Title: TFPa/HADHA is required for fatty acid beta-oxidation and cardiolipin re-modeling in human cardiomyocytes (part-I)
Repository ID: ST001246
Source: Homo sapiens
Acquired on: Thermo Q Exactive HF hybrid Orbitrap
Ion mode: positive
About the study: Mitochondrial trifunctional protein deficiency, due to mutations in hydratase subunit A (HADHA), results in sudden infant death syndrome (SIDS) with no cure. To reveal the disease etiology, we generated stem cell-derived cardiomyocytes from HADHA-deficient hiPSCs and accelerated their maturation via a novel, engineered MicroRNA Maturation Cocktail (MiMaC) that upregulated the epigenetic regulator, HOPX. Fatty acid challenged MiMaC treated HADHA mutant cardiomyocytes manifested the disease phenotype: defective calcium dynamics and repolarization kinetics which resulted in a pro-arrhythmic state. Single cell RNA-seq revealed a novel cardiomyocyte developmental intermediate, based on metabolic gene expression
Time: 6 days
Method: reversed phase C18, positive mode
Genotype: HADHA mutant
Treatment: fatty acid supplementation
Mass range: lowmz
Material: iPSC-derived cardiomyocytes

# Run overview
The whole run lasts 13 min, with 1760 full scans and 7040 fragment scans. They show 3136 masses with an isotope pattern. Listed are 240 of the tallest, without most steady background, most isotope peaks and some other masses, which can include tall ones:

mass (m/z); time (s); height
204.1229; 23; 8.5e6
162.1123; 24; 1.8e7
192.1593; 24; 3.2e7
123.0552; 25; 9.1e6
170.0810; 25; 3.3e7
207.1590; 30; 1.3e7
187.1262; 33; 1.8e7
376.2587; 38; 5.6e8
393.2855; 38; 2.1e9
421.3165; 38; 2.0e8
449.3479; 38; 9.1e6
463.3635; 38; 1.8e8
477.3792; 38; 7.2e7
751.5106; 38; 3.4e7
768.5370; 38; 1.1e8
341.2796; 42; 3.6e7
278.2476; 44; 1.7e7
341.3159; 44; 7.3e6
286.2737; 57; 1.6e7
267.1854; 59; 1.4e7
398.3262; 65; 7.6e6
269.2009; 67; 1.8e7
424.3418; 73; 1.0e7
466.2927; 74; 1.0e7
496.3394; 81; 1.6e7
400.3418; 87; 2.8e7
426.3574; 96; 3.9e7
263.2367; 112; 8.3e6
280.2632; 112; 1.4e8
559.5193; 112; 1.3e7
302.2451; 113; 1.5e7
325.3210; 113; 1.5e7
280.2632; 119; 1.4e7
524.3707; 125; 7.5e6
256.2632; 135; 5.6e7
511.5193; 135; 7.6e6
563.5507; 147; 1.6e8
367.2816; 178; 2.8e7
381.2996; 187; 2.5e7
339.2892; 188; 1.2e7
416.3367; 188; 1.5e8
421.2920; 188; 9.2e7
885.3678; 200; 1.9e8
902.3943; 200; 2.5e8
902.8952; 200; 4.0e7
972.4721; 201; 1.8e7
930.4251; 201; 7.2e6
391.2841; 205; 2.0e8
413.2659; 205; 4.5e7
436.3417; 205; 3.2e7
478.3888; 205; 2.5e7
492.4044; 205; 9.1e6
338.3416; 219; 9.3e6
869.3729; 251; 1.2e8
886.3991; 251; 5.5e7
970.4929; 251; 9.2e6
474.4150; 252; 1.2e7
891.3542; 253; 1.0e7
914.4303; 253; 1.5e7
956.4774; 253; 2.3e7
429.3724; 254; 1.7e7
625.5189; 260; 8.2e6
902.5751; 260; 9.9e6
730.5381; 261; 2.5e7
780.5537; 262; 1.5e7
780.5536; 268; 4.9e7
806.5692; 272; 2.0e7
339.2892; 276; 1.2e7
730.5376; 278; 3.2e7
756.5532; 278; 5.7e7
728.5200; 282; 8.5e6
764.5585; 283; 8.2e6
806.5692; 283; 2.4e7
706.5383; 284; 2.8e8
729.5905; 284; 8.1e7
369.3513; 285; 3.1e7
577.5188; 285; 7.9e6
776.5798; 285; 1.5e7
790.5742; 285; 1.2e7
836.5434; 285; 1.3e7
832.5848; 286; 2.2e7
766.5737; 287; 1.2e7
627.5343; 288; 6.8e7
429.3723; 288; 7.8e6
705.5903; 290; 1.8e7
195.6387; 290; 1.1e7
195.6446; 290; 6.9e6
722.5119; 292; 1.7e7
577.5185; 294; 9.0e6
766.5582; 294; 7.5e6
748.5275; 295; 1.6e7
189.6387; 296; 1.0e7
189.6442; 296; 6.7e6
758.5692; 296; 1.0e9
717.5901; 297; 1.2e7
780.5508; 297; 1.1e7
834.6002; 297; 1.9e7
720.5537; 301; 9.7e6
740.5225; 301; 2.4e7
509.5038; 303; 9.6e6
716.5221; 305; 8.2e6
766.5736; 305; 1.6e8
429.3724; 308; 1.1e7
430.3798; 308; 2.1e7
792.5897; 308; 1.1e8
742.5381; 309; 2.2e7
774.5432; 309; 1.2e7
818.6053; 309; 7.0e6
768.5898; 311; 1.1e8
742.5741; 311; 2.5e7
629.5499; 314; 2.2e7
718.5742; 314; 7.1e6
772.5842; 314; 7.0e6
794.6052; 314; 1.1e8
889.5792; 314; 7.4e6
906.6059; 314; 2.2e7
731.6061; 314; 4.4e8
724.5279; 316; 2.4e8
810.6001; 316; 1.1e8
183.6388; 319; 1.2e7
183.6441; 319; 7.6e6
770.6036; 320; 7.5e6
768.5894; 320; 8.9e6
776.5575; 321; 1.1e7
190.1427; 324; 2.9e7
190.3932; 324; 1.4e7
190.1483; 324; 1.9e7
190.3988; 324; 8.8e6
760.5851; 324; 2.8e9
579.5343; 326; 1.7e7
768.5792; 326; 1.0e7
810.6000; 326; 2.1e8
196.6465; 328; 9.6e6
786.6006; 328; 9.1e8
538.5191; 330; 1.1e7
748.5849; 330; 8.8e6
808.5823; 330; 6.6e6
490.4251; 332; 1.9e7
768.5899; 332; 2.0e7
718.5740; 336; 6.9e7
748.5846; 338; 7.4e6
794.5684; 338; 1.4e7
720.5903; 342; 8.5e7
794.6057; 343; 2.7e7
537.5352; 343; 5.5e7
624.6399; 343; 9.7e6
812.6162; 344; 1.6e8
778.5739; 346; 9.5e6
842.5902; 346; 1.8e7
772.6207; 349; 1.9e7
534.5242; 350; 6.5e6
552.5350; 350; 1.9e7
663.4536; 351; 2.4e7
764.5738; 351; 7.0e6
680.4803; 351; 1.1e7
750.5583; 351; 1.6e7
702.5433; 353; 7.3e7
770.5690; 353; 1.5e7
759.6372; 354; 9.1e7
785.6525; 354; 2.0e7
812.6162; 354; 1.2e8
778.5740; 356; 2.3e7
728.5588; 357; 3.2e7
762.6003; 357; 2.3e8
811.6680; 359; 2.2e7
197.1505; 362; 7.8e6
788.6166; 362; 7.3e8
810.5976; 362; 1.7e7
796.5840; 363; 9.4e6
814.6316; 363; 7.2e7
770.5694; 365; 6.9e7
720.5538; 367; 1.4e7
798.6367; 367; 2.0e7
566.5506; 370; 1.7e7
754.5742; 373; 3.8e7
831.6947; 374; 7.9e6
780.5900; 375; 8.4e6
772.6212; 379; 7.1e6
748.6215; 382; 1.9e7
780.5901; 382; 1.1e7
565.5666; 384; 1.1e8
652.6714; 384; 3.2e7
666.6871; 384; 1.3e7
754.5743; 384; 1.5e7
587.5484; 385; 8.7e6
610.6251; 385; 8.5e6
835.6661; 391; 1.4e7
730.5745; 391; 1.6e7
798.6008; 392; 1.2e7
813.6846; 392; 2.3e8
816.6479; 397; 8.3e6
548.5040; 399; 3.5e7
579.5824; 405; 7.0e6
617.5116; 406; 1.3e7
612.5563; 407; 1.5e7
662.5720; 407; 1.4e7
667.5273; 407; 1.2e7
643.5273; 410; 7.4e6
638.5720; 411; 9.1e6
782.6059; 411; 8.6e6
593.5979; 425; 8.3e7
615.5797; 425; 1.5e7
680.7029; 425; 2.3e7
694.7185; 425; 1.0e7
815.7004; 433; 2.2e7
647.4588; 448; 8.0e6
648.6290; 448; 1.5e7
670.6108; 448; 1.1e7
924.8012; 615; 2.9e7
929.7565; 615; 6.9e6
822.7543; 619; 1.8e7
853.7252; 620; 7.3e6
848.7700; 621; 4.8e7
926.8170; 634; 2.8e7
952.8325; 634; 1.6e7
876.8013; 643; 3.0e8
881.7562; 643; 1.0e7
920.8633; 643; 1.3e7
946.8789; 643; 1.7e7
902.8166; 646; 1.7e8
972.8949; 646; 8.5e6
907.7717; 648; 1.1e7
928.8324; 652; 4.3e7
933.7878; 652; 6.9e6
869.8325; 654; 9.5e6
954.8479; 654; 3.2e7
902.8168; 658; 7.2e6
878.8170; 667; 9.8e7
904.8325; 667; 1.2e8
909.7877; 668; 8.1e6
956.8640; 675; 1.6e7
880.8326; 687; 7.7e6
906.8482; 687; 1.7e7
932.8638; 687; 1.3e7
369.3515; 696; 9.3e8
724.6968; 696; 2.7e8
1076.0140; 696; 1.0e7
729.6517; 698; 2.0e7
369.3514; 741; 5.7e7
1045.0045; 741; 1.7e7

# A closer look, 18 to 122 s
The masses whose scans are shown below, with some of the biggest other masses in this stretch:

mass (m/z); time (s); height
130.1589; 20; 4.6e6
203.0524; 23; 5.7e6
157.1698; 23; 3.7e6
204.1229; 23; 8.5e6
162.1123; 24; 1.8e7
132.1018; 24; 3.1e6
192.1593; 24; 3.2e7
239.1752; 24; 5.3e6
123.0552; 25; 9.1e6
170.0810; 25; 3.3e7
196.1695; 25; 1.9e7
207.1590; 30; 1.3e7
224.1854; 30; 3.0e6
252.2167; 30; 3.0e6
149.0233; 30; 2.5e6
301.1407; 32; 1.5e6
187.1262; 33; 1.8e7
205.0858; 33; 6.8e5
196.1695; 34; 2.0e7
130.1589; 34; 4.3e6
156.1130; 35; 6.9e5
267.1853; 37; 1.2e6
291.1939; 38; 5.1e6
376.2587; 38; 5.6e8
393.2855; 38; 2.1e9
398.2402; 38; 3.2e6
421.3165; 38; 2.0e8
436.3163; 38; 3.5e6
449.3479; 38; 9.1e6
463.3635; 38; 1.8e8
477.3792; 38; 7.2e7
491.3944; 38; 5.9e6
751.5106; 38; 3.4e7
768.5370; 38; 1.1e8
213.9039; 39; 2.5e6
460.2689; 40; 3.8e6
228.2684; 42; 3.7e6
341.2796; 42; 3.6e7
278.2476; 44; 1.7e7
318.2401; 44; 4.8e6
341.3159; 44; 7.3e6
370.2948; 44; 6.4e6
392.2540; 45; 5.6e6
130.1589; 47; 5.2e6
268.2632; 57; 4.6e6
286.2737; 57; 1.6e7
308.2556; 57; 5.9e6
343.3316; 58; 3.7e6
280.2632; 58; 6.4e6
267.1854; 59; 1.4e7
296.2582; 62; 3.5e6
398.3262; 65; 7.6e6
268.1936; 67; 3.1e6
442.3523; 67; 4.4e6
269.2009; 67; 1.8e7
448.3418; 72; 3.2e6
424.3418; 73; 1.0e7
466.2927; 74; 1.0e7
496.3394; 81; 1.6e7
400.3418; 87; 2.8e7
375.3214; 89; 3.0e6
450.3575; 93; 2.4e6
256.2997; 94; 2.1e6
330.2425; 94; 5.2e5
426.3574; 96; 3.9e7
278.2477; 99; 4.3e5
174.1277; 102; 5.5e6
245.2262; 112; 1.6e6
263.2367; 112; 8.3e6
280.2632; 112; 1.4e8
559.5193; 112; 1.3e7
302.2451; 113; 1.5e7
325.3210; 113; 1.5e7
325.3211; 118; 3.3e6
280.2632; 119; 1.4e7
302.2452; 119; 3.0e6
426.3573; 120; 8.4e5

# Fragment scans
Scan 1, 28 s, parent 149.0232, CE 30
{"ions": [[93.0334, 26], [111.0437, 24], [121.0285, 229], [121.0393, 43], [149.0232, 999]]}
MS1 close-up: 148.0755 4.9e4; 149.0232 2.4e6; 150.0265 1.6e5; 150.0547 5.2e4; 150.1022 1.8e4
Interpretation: Ion formula C8H5O3+; adduct and structure open.
Peaks:
- 93.0334: C6H5O+ (loss of C2O2)
- 121.0285: C7H5O2+ (loss of CO)
- 149.0232: C8H5O3+ precursor

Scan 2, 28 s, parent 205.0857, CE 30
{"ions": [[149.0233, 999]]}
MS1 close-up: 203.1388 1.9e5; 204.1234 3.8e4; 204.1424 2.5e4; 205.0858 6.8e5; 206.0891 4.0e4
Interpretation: Ion formula C12H13O3+; adduct and structure open.
Candidates for C12H14O4 [M+H-H2O]+, with the chance of each:
- 0.29 Diethyl phthalate, CCOC(=O)c1ccccc1C(=O)OCC
- 0.71 not listed
Peaks:
- 149.0233: C8H5O3+ (loss of C4H8)

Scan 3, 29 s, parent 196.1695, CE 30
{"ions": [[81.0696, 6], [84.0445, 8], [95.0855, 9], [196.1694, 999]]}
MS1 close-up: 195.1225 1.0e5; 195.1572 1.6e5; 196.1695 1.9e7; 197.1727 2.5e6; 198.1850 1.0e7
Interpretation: Ion formula C12H22NO+; adduct and structure open.
Peaks:
- 81.0696: C6H9+ (loss of C6H13NO)
- 84.0445: C4H6NO+ (loss of C8H16)
- 95.0855: C7H11+ (loss of C5H11NO)
- 196.1694: C12H22NO+ precursor

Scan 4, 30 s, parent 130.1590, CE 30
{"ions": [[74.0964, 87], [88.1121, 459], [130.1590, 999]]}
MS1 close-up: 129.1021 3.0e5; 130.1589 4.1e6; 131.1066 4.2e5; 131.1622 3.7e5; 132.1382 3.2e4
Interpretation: Ion formula C8H20N+; adduct and structure open. Class: Organonitrogen compounds.
Peaks:
- 74.0964: C4H12N+ (loss of C4H8)
- 88.1121: C5H14N+ (loss of C3H6)
- 130.1590: C8H20N+ precursor

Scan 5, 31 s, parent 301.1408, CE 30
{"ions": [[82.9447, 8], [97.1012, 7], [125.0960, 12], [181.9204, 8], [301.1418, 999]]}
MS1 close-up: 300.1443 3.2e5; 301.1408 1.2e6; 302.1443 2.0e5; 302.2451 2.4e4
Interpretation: Ion formula C16H22NaO4+; adduct and structure open. Another ion of the same compound would help confirm this.
Peaks:
- 97.1012: C7H13+
- 125.0960: C8H13O+ (loss of C8H9NaO3)
- 301.1418: C16H22NaO4+ precursor

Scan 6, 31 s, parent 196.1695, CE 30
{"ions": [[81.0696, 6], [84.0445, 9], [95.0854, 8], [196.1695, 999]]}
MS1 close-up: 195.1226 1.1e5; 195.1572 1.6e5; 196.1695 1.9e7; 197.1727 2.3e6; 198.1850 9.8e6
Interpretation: Ion formula C12H22NO+; adduct and structure open.
Peaks:
- 81.0696: C6H9+ (loss of C6H13NO)
- 84.0445: C4H6NO+ (loss of C8H16)
- 95.0854: C7H11+ (loss of C5H11NO)
- 196.1695: C12H22NO+ precursor

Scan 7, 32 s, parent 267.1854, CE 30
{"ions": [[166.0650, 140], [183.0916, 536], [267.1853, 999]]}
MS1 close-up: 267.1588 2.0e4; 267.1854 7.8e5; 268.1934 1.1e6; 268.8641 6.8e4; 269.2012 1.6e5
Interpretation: Ion formula C18H23N2+; adduct and structure open.
Candidates for C18H22N2 [M+H]+, with the chance of each:
- 0.30 CC(C)CC(C)N=C1C=CC(=Nc2ccccc2)C=C1
- 0.04 CCC(C)C(C)N=C1C=CC(=Nc2ccccc2)C=C1
- 0.66 not listed
Peaks:
- 166.0650: C12H8N+ (loss of C6H15N)
- 183.0916: C12H11N2+ (loss of C6H12)
- 267.1853: C18H23N2+ precursor

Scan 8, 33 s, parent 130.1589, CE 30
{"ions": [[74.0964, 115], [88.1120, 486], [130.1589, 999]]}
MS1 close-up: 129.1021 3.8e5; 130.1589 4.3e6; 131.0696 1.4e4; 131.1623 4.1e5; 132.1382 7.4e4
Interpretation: Ion formula C8H20N+; adduct and structure open.
Peaks:
- 74.0964: C4H12N+ (loss of C4H8)
- 88.1120: C5H14N+ (loss of C3H6)
- 130.1589: C8H20N+ precursor

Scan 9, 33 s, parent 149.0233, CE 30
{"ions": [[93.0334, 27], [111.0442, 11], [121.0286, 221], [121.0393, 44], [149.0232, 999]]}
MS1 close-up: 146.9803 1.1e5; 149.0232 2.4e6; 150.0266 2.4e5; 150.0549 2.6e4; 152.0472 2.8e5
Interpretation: Ion formula C8H5O3+; adduct and structure open. Possibly formed in the source.
Peaks:
- 93.0334: C6H5O+ (loss of C2O2)
- 121.0286: C7H5O2+ (loss of CO)
- 149.0232: C8H5O3+ precursor

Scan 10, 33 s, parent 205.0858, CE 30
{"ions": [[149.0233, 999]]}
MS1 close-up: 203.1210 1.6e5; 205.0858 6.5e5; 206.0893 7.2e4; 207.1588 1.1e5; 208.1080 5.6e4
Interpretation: Ion formula C12H13O3+; adduct and structure open.
Peaks:
- 149.0233: C8H5O3+ (loss of C4H8)

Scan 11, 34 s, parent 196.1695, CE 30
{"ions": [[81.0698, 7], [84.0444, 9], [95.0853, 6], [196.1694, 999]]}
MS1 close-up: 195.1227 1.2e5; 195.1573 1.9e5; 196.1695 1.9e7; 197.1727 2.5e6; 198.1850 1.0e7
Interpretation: Ion formula C12H22NO+; adduct and structure open.
Peaks:
- 81.0698: C6H9+ (loss of C6H13NO)
- 84.0444: C4H6NO+ (loss of C8H16)
- 95.0853: C7H11+ (loss of C5H11NO)
- 196.1694: C12H22NO+ precursor

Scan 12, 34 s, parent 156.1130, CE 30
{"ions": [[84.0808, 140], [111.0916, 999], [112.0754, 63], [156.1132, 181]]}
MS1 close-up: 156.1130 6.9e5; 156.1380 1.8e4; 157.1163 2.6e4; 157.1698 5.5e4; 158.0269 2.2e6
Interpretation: Ion C7H14N3O+, likely [M+H]+ of C7H13N3O; structure open. Class: Carboxylic acids and derivatives.
Peaks:
- 84.0808: C5H10N+ (loss of C2H4N2O)
- 111.0916: C6H11N2+ (loss of CH3NO)
- 112.0754: C6H10NO+ (loss of CH4N2)
- 156.1132: C7H14N3O+ precursor

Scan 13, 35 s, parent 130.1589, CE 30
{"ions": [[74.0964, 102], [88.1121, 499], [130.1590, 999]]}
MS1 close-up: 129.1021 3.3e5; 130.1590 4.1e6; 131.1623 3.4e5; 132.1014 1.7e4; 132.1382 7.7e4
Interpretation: Ion formula C8H20N+; adduct and structure open. Class: Organonitrogen compounds.
Peaks:
- 74.0964: C4H12N+ (loss of C4H8)
- 88.1121: C5H14N+ (loss of C3H6)
- 130.1590: C8H20N+ precursor

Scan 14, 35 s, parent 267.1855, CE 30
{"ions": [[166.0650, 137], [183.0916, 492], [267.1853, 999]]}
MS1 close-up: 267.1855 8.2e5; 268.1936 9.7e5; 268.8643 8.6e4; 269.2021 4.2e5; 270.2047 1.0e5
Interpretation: Ion formula C18H23N2+; adduct and structure open.
Candidates for C18H22N2 [M+H]+, with the chance of each:
- 0.30 CC(C)CC(C)N=C1C=CC(=Nc2ccccc2)C=C1
- 0.04 CCC(C)C(C)N=C1C=CC(=Nc2ccccc2)C=C1
- 0.66 not listed
Peaks:
- 166.0650: C12H8N+ (loss of C6H15N)
- 183.0916: C12H11N2+ (loss of C6H12)
- 267.1853: C18H23N2+ precursor

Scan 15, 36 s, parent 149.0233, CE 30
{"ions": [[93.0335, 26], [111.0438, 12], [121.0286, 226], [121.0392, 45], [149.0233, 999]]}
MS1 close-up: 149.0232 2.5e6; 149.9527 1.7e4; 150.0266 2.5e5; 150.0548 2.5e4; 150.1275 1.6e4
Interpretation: Ion formula C8H5O3+; adduct and structure open. Possibly formed in the source.
Peaks:
- 93.0335: C6H5O+ (loss of C2O2)
- 121.0286: C7H5O2+ (loss of CO)
- 149.0233: C8H5O3+ precursor

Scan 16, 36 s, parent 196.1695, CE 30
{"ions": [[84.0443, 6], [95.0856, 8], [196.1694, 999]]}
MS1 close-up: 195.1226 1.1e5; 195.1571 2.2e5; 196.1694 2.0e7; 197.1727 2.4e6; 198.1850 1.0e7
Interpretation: Ion formula C12H22NO+; adduct and structure open.
Peaks:
- 84.0443: C4H6NO+ (loss of C8H16)
- 95.0856: C7H11+ (loss of C5H11NO)
- 196.1694: C12H22NO+ precursor

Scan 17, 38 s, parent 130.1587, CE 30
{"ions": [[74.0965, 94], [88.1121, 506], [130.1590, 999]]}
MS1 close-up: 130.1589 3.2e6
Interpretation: Ion formula C8H20N+; adduct and structure open. Class: Organonitrogen compounds.
Peaks:
- 74.0965: C4H12N+ (loss of C4H8)
- 88.1121: C5H14N+ (loss of C3H6)
- 130.1590: C8H20N+ precursor

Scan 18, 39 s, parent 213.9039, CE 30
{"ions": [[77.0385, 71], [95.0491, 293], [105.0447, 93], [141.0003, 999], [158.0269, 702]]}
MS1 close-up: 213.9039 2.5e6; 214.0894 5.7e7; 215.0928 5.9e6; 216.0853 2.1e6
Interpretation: Unknown. The spectrum may be mixed.

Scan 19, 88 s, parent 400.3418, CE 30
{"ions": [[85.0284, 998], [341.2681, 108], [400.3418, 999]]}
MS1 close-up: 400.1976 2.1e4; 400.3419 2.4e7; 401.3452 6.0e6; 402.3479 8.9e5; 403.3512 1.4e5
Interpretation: Ion formula C23H46NO4+; adduct and structure open. Class: Fatty Acyls.
Peaks:
- 85.0284: C4H5O2+
- 341.2681: C20H37O4+ (loss of C3H9N)
- 400.3418: C23H46NO4+ precursor

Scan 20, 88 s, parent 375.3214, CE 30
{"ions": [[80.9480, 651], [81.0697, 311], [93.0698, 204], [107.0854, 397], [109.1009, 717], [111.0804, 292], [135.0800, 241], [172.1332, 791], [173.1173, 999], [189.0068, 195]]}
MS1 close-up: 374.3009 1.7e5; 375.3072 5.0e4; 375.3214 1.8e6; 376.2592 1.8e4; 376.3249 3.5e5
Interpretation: The ion is best explained as C20H43N2O4+.
Peaks:
- 81.0697: C6H9+
- 93.0698: C7H9+
- 107.0854: C8H11+
- 109.1009: C8H13+
- 111.0804: C7H11O+
- 135.0800: C9H11O+
- 172.1332: C9H18NO2+
- 173.1173: C9H17O3+

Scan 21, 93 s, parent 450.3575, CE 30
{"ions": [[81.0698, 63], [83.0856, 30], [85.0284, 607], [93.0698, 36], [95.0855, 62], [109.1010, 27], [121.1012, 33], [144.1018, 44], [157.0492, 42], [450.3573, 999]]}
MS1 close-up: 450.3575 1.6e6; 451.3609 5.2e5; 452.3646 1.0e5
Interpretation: Ion formula C27H48NO4+; adduct and structure open. Class: Fatty Acyls.
Peaks:
- 81.0698: C6H9+
- 83.0856: C6H11+
- 85.0284: C4H5O2+
- 93.0698: C7H9+
- 95.0855: C7H11+
- 109.1010: C8H13+
- 121.1012: C9H13+
- 144.1018: C7H14NO2+
- 157.0492: C7H9O4+
- 450.3573: C27H48NO4+ precursor

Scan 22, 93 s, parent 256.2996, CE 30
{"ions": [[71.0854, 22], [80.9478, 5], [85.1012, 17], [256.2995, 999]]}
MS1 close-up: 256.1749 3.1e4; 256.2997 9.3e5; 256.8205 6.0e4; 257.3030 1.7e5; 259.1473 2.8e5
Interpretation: Ion formula C17H38N+; adduct and structure open.
Peaks:
- 71.0854: C5H11+ (loss of C12H27N)
- 85.1012: C6H13+ (loss of C11H25N)
- 256.2995: C17H38N+ precursor

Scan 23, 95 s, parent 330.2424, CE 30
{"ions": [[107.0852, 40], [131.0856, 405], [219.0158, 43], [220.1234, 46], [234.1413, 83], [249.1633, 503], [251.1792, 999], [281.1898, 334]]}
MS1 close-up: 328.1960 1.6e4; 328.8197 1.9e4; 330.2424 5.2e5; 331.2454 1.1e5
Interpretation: Best ion formula, uncertain: C21H32NO2+.
Peaks:
- 107.0852: C8H11+
- 131.0856: C10H11+ (loss of C11H21NO2)
- 249.1633: C19H21+
- 251.1792: C19H23+
- 281.1898: C20H25O+

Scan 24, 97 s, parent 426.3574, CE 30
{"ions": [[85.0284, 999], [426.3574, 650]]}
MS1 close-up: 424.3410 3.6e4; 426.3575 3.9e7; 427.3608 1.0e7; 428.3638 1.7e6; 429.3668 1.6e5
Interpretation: Ion formula C25H48NO4+; adduct and structure open. Class: Fatty Acyls.
Peaks:
- 85.0284: C4H5O2+
- 426.3574: C25H48NO4+ precursor

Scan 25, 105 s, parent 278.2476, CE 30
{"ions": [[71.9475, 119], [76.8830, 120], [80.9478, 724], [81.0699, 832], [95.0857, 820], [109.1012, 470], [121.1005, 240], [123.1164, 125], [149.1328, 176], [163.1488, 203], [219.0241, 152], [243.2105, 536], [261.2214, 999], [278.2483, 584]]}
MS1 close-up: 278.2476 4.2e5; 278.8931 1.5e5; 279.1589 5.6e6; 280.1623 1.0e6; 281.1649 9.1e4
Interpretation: Ion formula C18H32NO+; adduct and structure open.
Peaks:
- 81.0699: C6H9+ (loss of C12H23NO)
- 95.0857: C7H11+ (loss of C11H21NO)
- 109.1012: C8H13+ (loss of C10H19NO)
- 121.1005: C9H13+ (loss of C9H19NO)
- 123.1164: C9H15+ (loss of C9H17NO)
- 149.1328: C11H17+ (loss of C7H15NO)
- 163.1488: C12H19+ (loss of C6H13NO)
- 243.2105: C18H27+ (loss of H2O + NH3)
- 261.2214: C18H29O+ (loss of NH3)
- 278.2483: C18H32NO+ precursor

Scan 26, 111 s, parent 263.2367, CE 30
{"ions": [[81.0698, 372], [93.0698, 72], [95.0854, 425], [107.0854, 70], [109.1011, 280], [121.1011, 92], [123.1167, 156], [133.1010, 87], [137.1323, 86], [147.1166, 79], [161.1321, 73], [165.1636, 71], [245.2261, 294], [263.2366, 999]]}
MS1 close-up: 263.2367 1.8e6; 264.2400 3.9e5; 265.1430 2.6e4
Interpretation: Ion formula C18H31O+; adduct and structure open. Class: Fatty Acyls.
Peaks:
- 81.0698: C6H9+ (loss of C12H22O)
- 93.0698: C7H9+ (loss of C11H22O)
- 95.0854: C7H11+ (loss of C11H20O)
- 107.0854: C8H11+ (loss of C10H20O)
- 109.1011: C8H13+ (loss of C10H18O)
- 121.1011: C9H13+ (loss of C9H18O)
- 123.1167: C9H15+ (loss of C9H16O)
- 133.1010: C10H13+ (loss of C8H18O)
- 137.1323: C10H17+ (loss of C8H14O)
- 147.1166: C11H15+ (loss of C7H16O)
- 161.1321: C12H17+ (loss of C6H14O)
- 165.1636: C12H21+ (loss of C6H10O)
- 245.2261: C18H29+ (loss of H2O)
- 263.2366: C18H31O+ precursor

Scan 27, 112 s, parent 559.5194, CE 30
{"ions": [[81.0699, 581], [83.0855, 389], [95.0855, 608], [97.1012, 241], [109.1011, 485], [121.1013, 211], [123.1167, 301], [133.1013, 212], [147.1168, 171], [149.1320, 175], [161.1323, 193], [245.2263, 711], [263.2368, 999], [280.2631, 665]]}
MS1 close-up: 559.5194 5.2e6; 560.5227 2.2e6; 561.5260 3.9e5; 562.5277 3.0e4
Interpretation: Ion formula C36H67N2O2+; adduct and structure open.
Peaks:
- 81.0699: C6H9+
- 83.0855: C6H11+
- 95.0855: C7H11+
- 97.1012: C7H13+
- 109.1011: C8H13+
- 121.1013: C9H13+
- 123.1167: C9H15+
- 133.1013: C10H13+
- 147.1168: C11H15+
- 149.1320: C11H17+
- 161.1323: C12H17+
- 245.2263: C18H29+
- 263.2368: C18H31O+
- 280.2631: C18H34NO+

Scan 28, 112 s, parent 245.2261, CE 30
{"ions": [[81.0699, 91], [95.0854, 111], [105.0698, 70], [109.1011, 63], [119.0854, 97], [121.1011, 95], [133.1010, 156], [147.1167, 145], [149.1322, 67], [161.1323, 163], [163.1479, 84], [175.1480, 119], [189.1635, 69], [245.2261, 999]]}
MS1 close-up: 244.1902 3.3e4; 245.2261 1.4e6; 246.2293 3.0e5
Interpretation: Comes out with scan 26, and together they fit one molecule, C18H30O, as [M+H]+ there and [M+H-H2O]+ here. The ion is then C18H29+.
Peaks:
- 81.0699: C6H9+ (loss of C12H20)
- 95.0854: C7H11+ (loss of C11H18)
- 105.0698: C8H9+ (loss of C10H20)
- 109.1011: C8H13+ (loss of C10H16)
- 119.0854: C9H11+ (loss of C9H18)
- 121.1011: C9H13+ (loss of C9H16)
- 133.1010: C10H13+ (loss of C8H16)
- 147.1167: C11H15+ (loss of C7H14)
- 149.1322: C11H17+ (loss of C7H12)
- 161.1323: C12H17+ (loss of C6H12)
- 163.1479: C12H19+ (loss of C6H10)
- 175.1480: C13H19+ (loss of C5H10)
- 189.1635: C14H21+ (loss of C4H8)
- 245.2261: C18H29+ precursor

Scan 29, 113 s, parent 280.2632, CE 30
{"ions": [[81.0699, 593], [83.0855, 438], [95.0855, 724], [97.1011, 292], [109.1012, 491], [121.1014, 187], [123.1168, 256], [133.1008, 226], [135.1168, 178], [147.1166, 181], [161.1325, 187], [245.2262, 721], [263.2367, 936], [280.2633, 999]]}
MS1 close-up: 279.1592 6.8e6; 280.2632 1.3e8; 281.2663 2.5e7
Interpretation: Elutes with scan 26, and together they fit one molecule, C18H30O, as [M+H]+ there and [M+NH4]+ here. So this ion is probably C18H34NO+.
Peaks:
- 81.0699: C6H9+ (loss of C12H25NO)
- 83.0855: C6H11+ (loss of C12H23NO)
- 95.0855: C7H11+ (loss of C11H23NO)
- 97.1011: C7H13+ (loss of C11H21NO)
- 109.1012: C8H13+ (loss of C10H21NO)
- 121.1014: C9H13+ (loss of C9H21NO)
- 123.1168: C9H15+ (loss of C9H19NO)
- 133.1008: C10H13+
- 135.1168: C10H15+ (loss of C8H19NO)
- 147.1166: C11H15+
- 245.2262: C18H29+ (loss of H2O + NH3)
- 263.2367: C18H31O+ (loss of NH3)
- 280.2633: C18H34NO+ precursor

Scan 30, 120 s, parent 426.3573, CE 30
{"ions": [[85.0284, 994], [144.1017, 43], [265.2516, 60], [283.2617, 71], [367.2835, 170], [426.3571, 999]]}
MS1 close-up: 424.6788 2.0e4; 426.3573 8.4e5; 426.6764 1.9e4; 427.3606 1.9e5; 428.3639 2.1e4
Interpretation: Ion formula C25H48NO4+; adduct and structure open.
Peaks:
- 85.0284: C4H5O2+
- 144.1017: C7H14NO2+
- 265.2516: C18H33O+ (loss of C7H15NO3)
- 367.2835: C22H39O4+ (loss of C3H9N)
- 426.3571: C25H48NO4+ precursor

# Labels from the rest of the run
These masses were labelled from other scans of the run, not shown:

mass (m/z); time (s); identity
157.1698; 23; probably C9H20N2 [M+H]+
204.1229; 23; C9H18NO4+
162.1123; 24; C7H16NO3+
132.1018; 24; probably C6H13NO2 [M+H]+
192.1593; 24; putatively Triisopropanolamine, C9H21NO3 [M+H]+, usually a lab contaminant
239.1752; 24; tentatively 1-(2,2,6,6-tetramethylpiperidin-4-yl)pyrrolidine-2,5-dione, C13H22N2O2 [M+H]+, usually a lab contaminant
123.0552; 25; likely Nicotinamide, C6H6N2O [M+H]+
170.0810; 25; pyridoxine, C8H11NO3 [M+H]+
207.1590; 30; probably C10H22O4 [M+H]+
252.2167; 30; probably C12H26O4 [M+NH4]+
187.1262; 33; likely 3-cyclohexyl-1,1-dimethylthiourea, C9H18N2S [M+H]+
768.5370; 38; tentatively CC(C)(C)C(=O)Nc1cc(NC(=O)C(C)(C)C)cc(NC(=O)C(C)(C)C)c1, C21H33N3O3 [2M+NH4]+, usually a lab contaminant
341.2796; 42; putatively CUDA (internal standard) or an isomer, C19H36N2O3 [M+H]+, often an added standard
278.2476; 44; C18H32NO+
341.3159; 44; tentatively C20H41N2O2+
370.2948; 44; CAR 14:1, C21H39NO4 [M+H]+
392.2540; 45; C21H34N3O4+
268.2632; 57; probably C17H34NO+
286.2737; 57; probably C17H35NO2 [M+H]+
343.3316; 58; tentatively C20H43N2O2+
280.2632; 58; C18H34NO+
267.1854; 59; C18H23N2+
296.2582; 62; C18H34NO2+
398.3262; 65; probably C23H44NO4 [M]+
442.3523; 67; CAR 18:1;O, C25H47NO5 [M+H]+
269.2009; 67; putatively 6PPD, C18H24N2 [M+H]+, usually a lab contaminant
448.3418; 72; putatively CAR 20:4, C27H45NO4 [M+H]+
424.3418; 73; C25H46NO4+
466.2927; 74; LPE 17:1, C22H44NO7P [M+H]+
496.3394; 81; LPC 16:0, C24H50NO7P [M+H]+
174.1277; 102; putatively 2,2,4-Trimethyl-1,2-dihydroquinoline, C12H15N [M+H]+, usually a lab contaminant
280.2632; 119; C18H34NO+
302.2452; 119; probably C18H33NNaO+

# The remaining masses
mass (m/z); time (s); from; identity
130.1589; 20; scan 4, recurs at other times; C8H20N+ (perhaps background, or a peak's tail)
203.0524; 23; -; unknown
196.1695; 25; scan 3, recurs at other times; C12H22NO+ (perhaps background, or a peak's tail)
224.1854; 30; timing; probably [M+NH4]+ of the molecule that gives 207.1590 (C10H22O4)
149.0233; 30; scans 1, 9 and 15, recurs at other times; C8H5O3+ (perhaps background, or a peak's tail)
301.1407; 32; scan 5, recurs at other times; probably C16H22NaO4+ (perhaps background, or a peak's tail)
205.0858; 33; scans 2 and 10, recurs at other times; C12H13O3+ (perhaps background, or a peak's tail)
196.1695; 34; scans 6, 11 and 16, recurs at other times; C12H22NO+ (perhaps background, or a peak's tail)
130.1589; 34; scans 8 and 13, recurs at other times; C8H20N+ (perhaps background, or a peak's tail)
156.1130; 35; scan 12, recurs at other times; probably C7H13N3O [M+H]+ (perhaps background, or a peak's tail)
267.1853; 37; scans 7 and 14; C18H23N2+
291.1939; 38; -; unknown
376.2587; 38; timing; probably [M+H]+ of the molecule that gives 768.5370 (C21H33N3O3), usually a lab contaminant
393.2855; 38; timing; probably [M+NH4]+ of the molecule that gives 768.5370 (C21H33N3O3), usually a lab contaminant
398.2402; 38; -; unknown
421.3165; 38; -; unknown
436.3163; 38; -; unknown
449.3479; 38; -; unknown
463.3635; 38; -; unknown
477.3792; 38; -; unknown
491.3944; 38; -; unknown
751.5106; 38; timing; probably [2M+H]+ of the molecule that gives 768.5370 (C21H33N3O3), usually a lab contaminant
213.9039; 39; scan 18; unknown
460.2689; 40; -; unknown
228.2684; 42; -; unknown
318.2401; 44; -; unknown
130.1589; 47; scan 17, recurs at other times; C8H20N+ (perhaps background, or a peak's tail)
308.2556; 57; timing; probably [M+Na]+ of the molecule that gives 286.2737 (C17H35NO2)
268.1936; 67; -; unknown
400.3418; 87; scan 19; C23H46NO4+
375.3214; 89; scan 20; C20H43N2O4+
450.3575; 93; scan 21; C27H48NO4+
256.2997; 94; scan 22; C17H38N+
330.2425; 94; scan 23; tentatively C21H32NO2+
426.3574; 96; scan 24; C25H48NO4+
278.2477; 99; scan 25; C18H32NO+
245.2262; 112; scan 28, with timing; C18H29+, probably an in-source fragment of the molecule that gives 280.2632 (C18H33NO)
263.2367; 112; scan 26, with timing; probably [M+H-NH3]+ of the molecule that gives 280.2632 (C18H33NO)
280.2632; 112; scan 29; C18H34NO+, which with 302.2451, 559.5193, 263.2367 and 245.2262 fits [M+H]+ of C18H33NO
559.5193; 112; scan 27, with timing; probably [2M+H]+ of the molecule that gives 280.2632 (C18H33NO)
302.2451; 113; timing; probably [M+Na]+ of the molecule that gives 280.2632 (C18H33NO)
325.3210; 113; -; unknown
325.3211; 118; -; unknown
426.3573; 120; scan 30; C25H48NO4+

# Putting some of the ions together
- At 30 s, 2 masses probably come from one molecule, C10H22O4: 207.1590 [M+H]+ and 224.1854 [M+NH4]+.
- At 38 s, 4 masses probably come from one molecule, tentatively CC(C)(C)C(=O)Nc1cc(NC(=O)C(C)(C)C)cc(NC(=O)C(C)(C)C)c1 (C21H33N3O3), usually a lab contaminant: 768.5370 [2M+NH4]+, 376.2587 [M+H]+, 393.2855 [M+NH4]+ and 751.5106 [2M+H]+.
- At 57 s, 2 masses probably come from one molecule, C17H35NO2: 286.2737 [M+H]+ and 308.2556 [M+Na]+.
- At 112 s, 5 masses probably come from one molecule, C18H33NO: 280.2632 [M+H]+, 302.2451 [M+Na]+, 559.5193 [2M+H]+, 263.2367 [M+H-NH3]+ and 245.2262 fragment.